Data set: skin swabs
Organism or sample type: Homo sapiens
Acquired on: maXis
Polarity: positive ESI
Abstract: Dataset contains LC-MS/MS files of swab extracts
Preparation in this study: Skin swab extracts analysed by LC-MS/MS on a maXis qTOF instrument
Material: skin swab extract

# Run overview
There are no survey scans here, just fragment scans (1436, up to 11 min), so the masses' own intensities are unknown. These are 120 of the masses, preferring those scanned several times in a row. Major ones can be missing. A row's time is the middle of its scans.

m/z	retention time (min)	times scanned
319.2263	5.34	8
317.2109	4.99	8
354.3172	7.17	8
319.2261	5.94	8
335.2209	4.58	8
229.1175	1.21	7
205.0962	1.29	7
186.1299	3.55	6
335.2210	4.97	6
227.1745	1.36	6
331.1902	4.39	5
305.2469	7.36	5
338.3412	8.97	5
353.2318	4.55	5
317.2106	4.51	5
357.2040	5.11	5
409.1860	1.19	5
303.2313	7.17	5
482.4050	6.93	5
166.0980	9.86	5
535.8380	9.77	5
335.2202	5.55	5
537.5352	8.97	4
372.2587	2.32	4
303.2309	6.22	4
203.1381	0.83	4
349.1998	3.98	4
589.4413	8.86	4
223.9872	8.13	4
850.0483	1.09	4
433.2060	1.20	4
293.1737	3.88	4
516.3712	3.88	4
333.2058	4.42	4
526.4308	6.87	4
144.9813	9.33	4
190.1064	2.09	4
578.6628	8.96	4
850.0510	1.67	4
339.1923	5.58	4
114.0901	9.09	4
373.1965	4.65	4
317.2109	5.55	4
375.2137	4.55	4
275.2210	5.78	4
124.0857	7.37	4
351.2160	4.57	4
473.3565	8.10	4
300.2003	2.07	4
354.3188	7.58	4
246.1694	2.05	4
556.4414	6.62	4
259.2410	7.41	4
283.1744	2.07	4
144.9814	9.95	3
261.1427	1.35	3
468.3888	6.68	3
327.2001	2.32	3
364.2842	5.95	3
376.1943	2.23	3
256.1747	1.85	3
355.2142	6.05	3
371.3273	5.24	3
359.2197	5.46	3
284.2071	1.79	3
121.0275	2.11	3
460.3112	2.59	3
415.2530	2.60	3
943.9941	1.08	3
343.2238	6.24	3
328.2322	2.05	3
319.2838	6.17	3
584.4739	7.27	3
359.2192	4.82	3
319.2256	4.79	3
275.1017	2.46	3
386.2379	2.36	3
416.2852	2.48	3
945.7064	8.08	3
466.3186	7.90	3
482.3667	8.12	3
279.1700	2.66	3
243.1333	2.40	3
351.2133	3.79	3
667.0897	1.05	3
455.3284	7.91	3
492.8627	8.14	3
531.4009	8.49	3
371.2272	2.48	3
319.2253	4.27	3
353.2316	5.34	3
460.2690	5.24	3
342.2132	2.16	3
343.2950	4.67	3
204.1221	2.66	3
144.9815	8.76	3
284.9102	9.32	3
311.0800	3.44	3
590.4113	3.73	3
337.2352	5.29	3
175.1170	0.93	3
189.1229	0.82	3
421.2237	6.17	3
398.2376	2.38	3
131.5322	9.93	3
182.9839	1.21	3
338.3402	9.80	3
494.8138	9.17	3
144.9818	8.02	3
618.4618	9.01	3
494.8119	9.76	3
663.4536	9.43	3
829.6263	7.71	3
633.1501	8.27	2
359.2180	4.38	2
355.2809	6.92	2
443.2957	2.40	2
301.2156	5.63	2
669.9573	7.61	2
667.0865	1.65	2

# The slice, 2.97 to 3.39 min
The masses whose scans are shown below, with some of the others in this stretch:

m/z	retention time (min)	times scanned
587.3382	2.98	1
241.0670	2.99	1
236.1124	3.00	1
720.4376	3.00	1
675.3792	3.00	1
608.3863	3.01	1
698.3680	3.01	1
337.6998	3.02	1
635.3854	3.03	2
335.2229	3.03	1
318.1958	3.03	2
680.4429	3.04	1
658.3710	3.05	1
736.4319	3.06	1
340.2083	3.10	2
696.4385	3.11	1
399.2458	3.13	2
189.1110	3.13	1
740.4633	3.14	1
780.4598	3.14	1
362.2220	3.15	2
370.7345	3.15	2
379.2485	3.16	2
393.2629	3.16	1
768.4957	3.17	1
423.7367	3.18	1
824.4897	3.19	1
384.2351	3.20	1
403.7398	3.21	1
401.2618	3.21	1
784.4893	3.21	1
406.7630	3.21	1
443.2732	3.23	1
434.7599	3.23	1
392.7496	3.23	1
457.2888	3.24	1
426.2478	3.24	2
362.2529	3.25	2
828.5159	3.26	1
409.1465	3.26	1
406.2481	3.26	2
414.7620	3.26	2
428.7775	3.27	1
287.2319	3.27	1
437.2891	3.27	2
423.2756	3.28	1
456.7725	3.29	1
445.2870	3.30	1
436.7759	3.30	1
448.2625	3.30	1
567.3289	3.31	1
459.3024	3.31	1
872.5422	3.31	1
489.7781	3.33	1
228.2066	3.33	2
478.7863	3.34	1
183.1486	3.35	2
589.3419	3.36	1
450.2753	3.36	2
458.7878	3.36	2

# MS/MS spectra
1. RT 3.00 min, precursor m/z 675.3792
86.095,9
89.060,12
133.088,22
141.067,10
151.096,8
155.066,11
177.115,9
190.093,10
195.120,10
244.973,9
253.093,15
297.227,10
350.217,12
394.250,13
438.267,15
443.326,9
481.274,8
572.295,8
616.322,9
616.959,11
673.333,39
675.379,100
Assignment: By mass alone: 89.060 C4H9O2+, 86.095 C5H12N+. No formula scored well. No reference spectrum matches.

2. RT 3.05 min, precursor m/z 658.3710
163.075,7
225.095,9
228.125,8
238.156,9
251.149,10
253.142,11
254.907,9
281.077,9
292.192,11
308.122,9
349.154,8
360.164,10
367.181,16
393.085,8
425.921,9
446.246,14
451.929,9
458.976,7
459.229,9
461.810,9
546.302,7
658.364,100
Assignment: Candidate ion formulas, none certain: C33H57NO10P+ 0.15. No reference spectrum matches.

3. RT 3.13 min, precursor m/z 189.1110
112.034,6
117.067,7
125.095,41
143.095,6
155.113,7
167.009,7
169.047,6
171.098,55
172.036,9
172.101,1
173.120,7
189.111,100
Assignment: Ion formula C9H17O4+; adduct and structure open. This scan alone may not settle the call.

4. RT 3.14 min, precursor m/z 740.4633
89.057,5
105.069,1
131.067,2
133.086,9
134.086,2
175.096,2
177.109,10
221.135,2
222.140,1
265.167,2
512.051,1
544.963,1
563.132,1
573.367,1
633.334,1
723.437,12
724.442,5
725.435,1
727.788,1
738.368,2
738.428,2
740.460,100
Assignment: Best ion formula, uncertain: C32H70NO17+. This scan alone may not settle the call.

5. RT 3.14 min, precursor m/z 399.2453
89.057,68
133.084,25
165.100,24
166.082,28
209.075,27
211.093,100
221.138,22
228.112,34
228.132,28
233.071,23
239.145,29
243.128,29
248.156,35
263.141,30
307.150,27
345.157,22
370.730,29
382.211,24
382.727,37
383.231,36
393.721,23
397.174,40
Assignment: Best ion formula, uncertain: C18H39O7S+. This spectrum alone may not be enough to confirm it. Much of the strong signal is not assigned to this ion.

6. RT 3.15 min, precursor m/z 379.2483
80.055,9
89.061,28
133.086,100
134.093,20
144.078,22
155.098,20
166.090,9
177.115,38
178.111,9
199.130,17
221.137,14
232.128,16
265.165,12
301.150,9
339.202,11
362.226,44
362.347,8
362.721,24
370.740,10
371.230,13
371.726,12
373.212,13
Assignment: By mass alone: 89.061 C4H9O2+. No formula scored well. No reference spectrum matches.

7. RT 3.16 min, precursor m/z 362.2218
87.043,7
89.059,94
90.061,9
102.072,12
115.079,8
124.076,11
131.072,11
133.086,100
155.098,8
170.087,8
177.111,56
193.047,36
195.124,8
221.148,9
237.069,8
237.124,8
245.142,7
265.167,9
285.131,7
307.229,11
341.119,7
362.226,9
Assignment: By mass alone: 89.059 C4H9O2+, 87.043 C4H7O2+. No formula scored well. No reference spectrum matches.

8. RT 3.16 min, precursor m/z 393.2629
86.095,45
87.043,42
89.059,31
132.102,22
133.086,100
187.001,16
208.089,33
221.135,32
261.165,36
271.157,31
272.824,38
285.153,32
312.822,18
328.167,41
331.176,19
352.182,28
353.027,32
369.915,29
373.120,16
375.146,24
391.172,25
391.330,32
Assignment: By mass alone: 89.059 C4H9O2+, 87.043 C4H7O2+, 86.095 C5H12N+. No formula scored well. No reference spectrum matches.

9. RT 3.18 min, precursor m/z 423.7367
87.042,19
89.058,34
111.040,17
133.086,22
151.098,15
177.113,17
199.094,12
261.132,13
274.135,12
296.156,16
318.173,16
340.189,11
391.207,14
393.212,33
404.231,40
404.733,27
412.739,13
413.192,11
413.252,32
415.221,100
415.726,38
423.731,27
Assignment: By mass alone: 89.058 C4H9O2+, 87.042 C4H7O2+. No formula scored well. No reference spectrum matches.

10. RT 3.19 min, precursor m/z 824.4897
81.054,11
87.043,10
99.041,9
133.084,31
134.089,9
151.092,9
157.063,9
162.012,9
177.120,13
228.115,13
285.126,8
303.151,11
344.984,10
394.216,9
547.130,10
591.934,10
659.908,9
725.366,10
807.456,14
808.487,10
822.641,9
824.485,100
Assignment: Neutral losses: NH3 to 807.456. By mass alone: 87.043 C4H7O2+. No formula scored well. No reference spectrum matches.

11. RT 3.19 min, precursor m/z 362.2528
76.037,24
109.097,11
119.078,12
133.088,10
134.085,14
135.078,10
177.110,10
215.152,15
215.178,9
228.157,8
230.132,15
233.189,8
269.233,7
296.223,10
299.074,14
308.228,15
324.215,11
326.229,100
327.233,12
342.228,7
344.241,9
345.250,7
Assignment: Likely formula C18H35NO6 ([M+H]+, ion C18H36NO6+). Class: Carboxylic acids and derivatives. This scan alone may not settle the call.
Assigned peaks: 215.178: C16H23+ | 228.157: C12H22NO3+ (loss of C6H14O3) | 233.189: C16H25O+ | 296.223: C17H30NO3+ | 326.229: C18H32NO4+ (loss of 2 H2O) | 344.241: C18H34NO5+ (loss of H2O)
Possible structures for C18H35NO6 [M+H]+ (probability): O=C(O)CNC(=O)CCCCCCCC(O)C(O)CCCCCCO (in silico): 17% | none of these: 83%

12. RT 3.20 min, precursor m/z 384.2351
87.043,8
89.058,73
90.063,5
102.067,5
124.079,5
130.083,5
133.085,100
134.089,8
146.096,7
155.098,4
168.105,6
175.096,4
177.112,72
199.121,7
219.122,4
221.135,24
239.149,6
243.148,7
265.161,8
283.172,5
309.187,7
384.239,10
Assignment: Comes out with scan 11, and the two masses fit one molecule, C18H35NO6, as [M+H]+ there and [M+Na]+ here. That would make the ion C18H35NNaO6+.
Assigned peaks: 87.043: C4H7O2+ | 89.058: C4H9O2+ | 133.085: C6H13O3+ | 175.096: C8H15O4+ | 177.112: C8H17O4+ | 219.122: C10H19O5+ (loss of C8H16NNaO) | 239.149: C10H23O6+ (loss of C8H12NNa) | 384.239: C18H35NNaO6+ precursor

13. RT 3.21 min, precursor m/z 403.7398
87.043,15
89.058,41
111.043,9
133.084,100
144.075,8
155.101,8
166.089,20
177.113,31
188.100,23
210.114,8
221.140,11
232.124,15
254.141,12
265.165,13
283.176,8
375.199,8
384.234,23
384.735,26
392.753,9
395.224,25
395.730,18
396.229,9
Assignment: By mass alone: 144.075 C5H10N3O2+, 89.058 C4H9O2+, 87.043 C4H7O2+. No formula scored well. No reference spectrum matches.

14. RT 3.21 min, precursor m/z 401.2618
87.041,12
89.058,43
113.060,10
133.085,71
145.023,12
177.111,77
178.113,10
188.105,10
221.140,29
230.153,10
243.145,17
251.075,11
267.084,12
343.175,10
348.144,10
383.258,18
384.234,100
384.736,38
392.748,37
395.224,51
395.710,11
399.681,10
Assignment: Neutral losses: NH3 to 384.234. Candidate ion formulas, none certain: C20H37N2O6+ 0.55. If C20H37N2O6+: assigned product ions: 384.234 C20H34NO6+, 221.140 C10H21O5+, 188.105 C12H14NO+, 177.111 C8H17O4+, 145.023 C4H5N2O4+, 133.085 C6H13O3+, 113.060 C6H9O2+, 89.058 C4H9O2+. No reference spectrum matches.

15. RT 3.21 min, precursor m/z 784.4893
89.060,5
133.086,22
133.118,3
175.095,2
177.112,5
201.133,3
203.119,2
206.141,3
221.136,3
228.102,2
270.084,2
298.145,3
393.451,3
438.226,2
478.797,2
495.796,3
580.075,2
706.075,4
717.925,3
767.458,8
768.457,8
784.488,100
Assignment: Best ion formula, uncertain: C34H74NO18+.
Assigned peaks: 89.060: C4H9O2+ | 133.086: C6H13O3+ | 175.095: C8H15O4+ | 177.112: C8H17O4+ | 221.136: C10H21O5+ | 228.102: C14H14NO2+ | 270.084: C8H16NO9+ | 298.145: C18H20NO3+ | 767.458: C34H71O18+ (loss of NH3) | 768.457: C33H70NO18+ (loss of CH4) | 784.488: C34H74NO18+ precursor

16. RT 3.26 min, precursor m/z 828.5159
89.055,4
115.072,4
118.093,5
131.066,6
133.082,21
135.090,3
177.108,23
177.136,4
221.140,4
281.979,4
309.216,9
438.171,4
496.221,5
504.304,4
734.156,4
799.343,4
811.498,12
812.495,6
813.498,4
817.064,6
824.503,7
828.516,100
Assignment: Best ion formula, uncertain: C36H78NO19+. This scan alone may not settle the call.

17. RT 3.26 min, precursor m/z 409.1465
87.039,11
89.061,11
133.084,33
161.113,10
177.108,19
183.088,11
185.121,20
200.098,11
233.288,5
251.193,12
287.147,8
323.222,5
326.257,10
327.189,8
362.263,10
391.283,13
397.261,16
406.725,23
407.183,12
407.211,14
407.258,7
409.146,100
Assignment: Ion formula C18H26NaO9+; adduct and structure open. This ion alone may not settle the call. Much of the strong signal is not assigned to this ion.

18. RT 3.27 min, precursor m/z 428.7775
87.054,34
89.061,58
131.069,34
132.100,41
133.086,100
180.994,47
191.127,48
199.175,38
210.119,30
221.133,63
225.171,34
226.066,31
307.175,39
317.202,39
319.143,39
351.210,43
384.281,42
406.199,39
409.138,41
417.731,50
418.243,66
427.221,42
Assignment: By mass alone: 89.061 C4H9O2+, 87.054 C3H7N2O+. No formula scored well. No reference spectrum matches.

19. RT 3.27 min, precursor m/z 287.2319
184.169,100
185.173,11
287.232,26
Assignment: [M+H]+ of C15H30N2O3, probably carboxymethyl-dimethyl-[3-(octanoylamino)propyl]azanium, CCCCCCCC(=O)NCCC[N+](C)(C)CC(=O)[O-].
Assigned peaks: 184.169: C11H22NO+ (loss of C4H9NO2) | 287.232: C15H31N2O3+ precursor
Possible structures for C15H30N2O3 [M+H]+ (probability): carboxymethyl-dimethyl-[3-(octanoylamino)propyl]azanium, CCCCCCCC(=O)NCCC[N+](C)(C)CC(=O)[O-]: 81% | none of these: 19%

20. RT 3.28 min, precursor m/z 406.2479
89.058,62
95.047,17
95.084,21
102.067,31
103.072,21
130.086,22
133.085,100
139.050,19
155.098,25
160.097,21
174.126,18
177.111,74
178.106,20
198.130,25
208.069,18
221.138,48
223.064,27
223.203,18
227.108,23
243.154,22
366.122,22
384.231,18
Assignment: By mass alone: 89.058 C4H9O2+. No formula scored well. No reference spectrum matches.

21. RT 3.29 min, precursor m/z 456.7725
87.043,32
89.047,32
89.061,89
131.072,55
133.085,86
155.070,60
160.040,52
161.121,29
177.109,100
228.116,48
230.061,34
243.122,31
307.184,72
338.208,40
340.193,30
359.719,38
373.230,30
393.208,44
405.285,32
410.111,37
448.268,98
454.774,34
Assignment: By mass alone: 89.061 C4H9O2+, 87.043 C4H7O2+. No formula scored well. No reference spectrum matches.

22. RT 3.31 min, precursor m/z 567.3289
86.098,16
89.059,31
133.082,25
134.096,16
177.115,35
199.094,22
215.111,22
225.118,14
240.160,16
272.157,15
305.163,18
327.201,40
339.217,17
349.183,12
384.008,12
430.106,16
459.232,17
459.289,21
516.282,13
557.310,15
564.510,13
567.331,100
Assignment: By mass alone: 89.059 C4H9O2+, 86.098 C5H12N+. No formula scored well. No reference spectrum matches.

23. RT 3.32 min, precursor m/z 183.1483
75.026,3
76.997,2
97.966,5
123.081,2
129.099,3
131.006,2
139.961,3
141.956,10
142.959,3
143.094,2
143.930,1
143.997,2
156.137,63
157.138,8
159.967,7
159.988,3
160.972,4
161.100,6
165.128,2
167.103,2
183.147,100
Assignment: Likely formula C10H18N2O ([M+H]+, ion C10H19N2O+). This scan alone may not settle the call.
Assigned peaks: 156.137: C9H18NO+ (loss of HCN) | 183.147: C10H19N2O+ precursor

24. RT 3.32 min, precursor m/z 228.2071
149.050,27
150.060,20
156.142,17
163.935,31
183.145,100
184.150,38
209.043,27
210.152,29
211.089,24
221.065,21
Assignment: Best ion formula, uncertain: C12H26N3O+. This spectrum alone may not be enough to confirm it. Much of the strong signal is not assigned to this ion.

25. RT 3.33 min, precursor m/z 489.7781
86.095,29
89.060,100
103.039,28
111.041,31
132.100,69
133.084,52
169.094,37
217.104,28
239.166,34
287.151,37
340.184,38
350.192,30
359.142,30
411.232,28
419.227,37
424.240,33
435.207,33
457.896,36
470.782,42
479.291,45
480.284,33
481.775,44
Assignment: By mass alone: 89.060 C4H9O2+, 86.095 C5H12N+. No formula scored well. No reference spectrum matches.

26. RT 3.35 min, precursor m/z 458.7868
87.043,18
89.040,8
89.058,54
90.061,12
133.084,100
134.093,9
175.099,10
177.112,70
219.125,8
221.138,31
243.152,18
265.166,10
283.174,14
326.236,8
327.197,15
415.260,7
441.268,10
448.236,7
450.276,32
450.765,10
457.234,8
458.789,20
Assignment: By mass alone: 89.058 C4H9O2+, 87.043 C4H7O2+. No formula scored well. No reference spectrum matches.

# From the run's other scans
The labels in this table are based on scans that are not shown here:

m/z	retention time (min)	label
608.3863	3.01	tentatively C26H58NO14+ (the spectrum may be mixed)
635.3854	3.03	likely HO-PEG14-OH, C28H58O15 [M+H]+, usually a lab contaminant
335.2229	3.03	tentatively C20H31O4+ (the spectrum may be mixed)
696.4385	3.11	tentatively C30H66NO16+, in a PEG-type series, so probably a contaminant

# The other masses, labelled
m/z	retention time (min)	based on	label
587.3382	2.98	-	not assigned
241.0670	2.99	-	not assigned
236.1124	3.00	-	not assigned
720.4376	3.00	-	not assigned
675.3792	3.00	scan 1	not assigned
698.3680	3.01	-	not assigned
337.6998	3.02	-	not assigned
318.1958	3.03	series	probably an ethoxylated polymer, in a series 44.026 Da apart in neutral mass
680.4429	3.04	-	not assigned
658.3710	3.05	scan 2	not assigned
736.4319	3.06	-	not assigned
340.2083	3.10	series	probably an ethoxylated polymer, in a series 44.026 Da apart in neutral mass
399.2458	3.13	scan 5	tentatively C18H39O7S+ (the spectrum may be mixed)
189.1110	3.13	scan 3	probably C9H17O4+
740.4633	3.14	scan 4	tentatively C32H70NO17+, in a PEG-type series, so probably a contaminant
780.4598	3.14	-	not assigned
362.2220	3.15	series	probably an ethoxylated polymer, in a series 44.026 Da apart in neutral mass
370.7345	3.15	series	probably an ethoxylated polymer, in a series 44.026 Da apart in neutral mass
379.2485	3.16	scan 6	not assigned
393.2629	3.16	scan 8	not assigned
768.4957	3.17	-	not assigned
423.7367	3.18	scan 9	not assigned
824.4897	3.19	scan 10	not assigned
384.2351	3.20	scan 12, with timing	probably [M+Na]+ of the molecule that gives 362.2529 (C18H35NO6)
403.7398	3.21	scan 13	not assigned
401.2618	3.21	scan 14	not assigned
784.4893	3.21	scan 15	tentatively C34H74NO18+, in a PEG-type series, so probably a contaminant
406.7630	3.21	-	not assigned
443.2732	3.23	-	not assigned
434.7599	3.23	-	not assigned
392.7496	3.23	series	probably an ethoxylated polymer, in a series 44.026 Da apart in neutral mass
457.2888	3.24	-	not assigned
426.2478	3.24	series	probably an ethoxylated polymer, in a series 44.026 Da apart in neutral mass
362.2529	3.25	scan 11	probably C18H35NO6 [M+H]+
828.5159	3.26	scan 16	tentatively C36H78NO19+, in a PEG-type series, so probably a contaminant
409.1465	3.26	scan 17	probably C18H26NaO9+ (the spectrum may be mixed)
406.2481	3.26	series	probably an ethoxylated polymer, in a series 44.026 Da apart in neutral mass
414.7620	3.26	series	probably an ethoxylated polymer, in a series 44.026 Da apart in neutral mass
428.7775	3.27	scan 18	not assigned
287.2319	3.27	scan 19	likely carboxymethyl-dimethyl-[3-(octanoylamino)propyl]azanium, C15H30N2O3 [M+H]+, usually a lab contaminant
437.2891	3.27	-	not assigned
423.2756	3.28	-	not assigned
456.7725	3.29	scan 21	not assigned
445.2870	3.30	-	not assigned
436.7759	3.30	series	probably an ethoxylated polymer, in a series 44.026 Da apart in neutral mass
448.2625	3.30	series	probably an ethoxylated polymer, in a series 44.026 Da apart in neutral mass
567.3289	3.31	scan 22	not assigned
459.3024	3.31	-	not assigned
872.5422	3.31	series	probably an ethoxylated polymer, in a series 44.026 Da apart in neutral mass
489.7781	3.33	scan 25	not assigned
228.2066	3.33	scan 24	tentatively C12H26N3O+ (the spectrum may be mixed)
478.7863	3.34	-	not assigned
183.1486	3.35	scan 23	probably C10H18N2O [M+H]+
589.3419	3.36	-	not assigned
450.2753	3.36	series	probably an ethoxylated polymer, in a series 44.026 Da apart in neutral mass
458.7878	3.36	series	probably an ethoxylated polymer, in a series 44.026 Da apart in neutral mass

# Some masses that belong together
- At 3.25 min, 2 masses probably come from one molecule, C18H35NO6: 362.2529 [M+H]+ and 384.2351 [M+Na]+.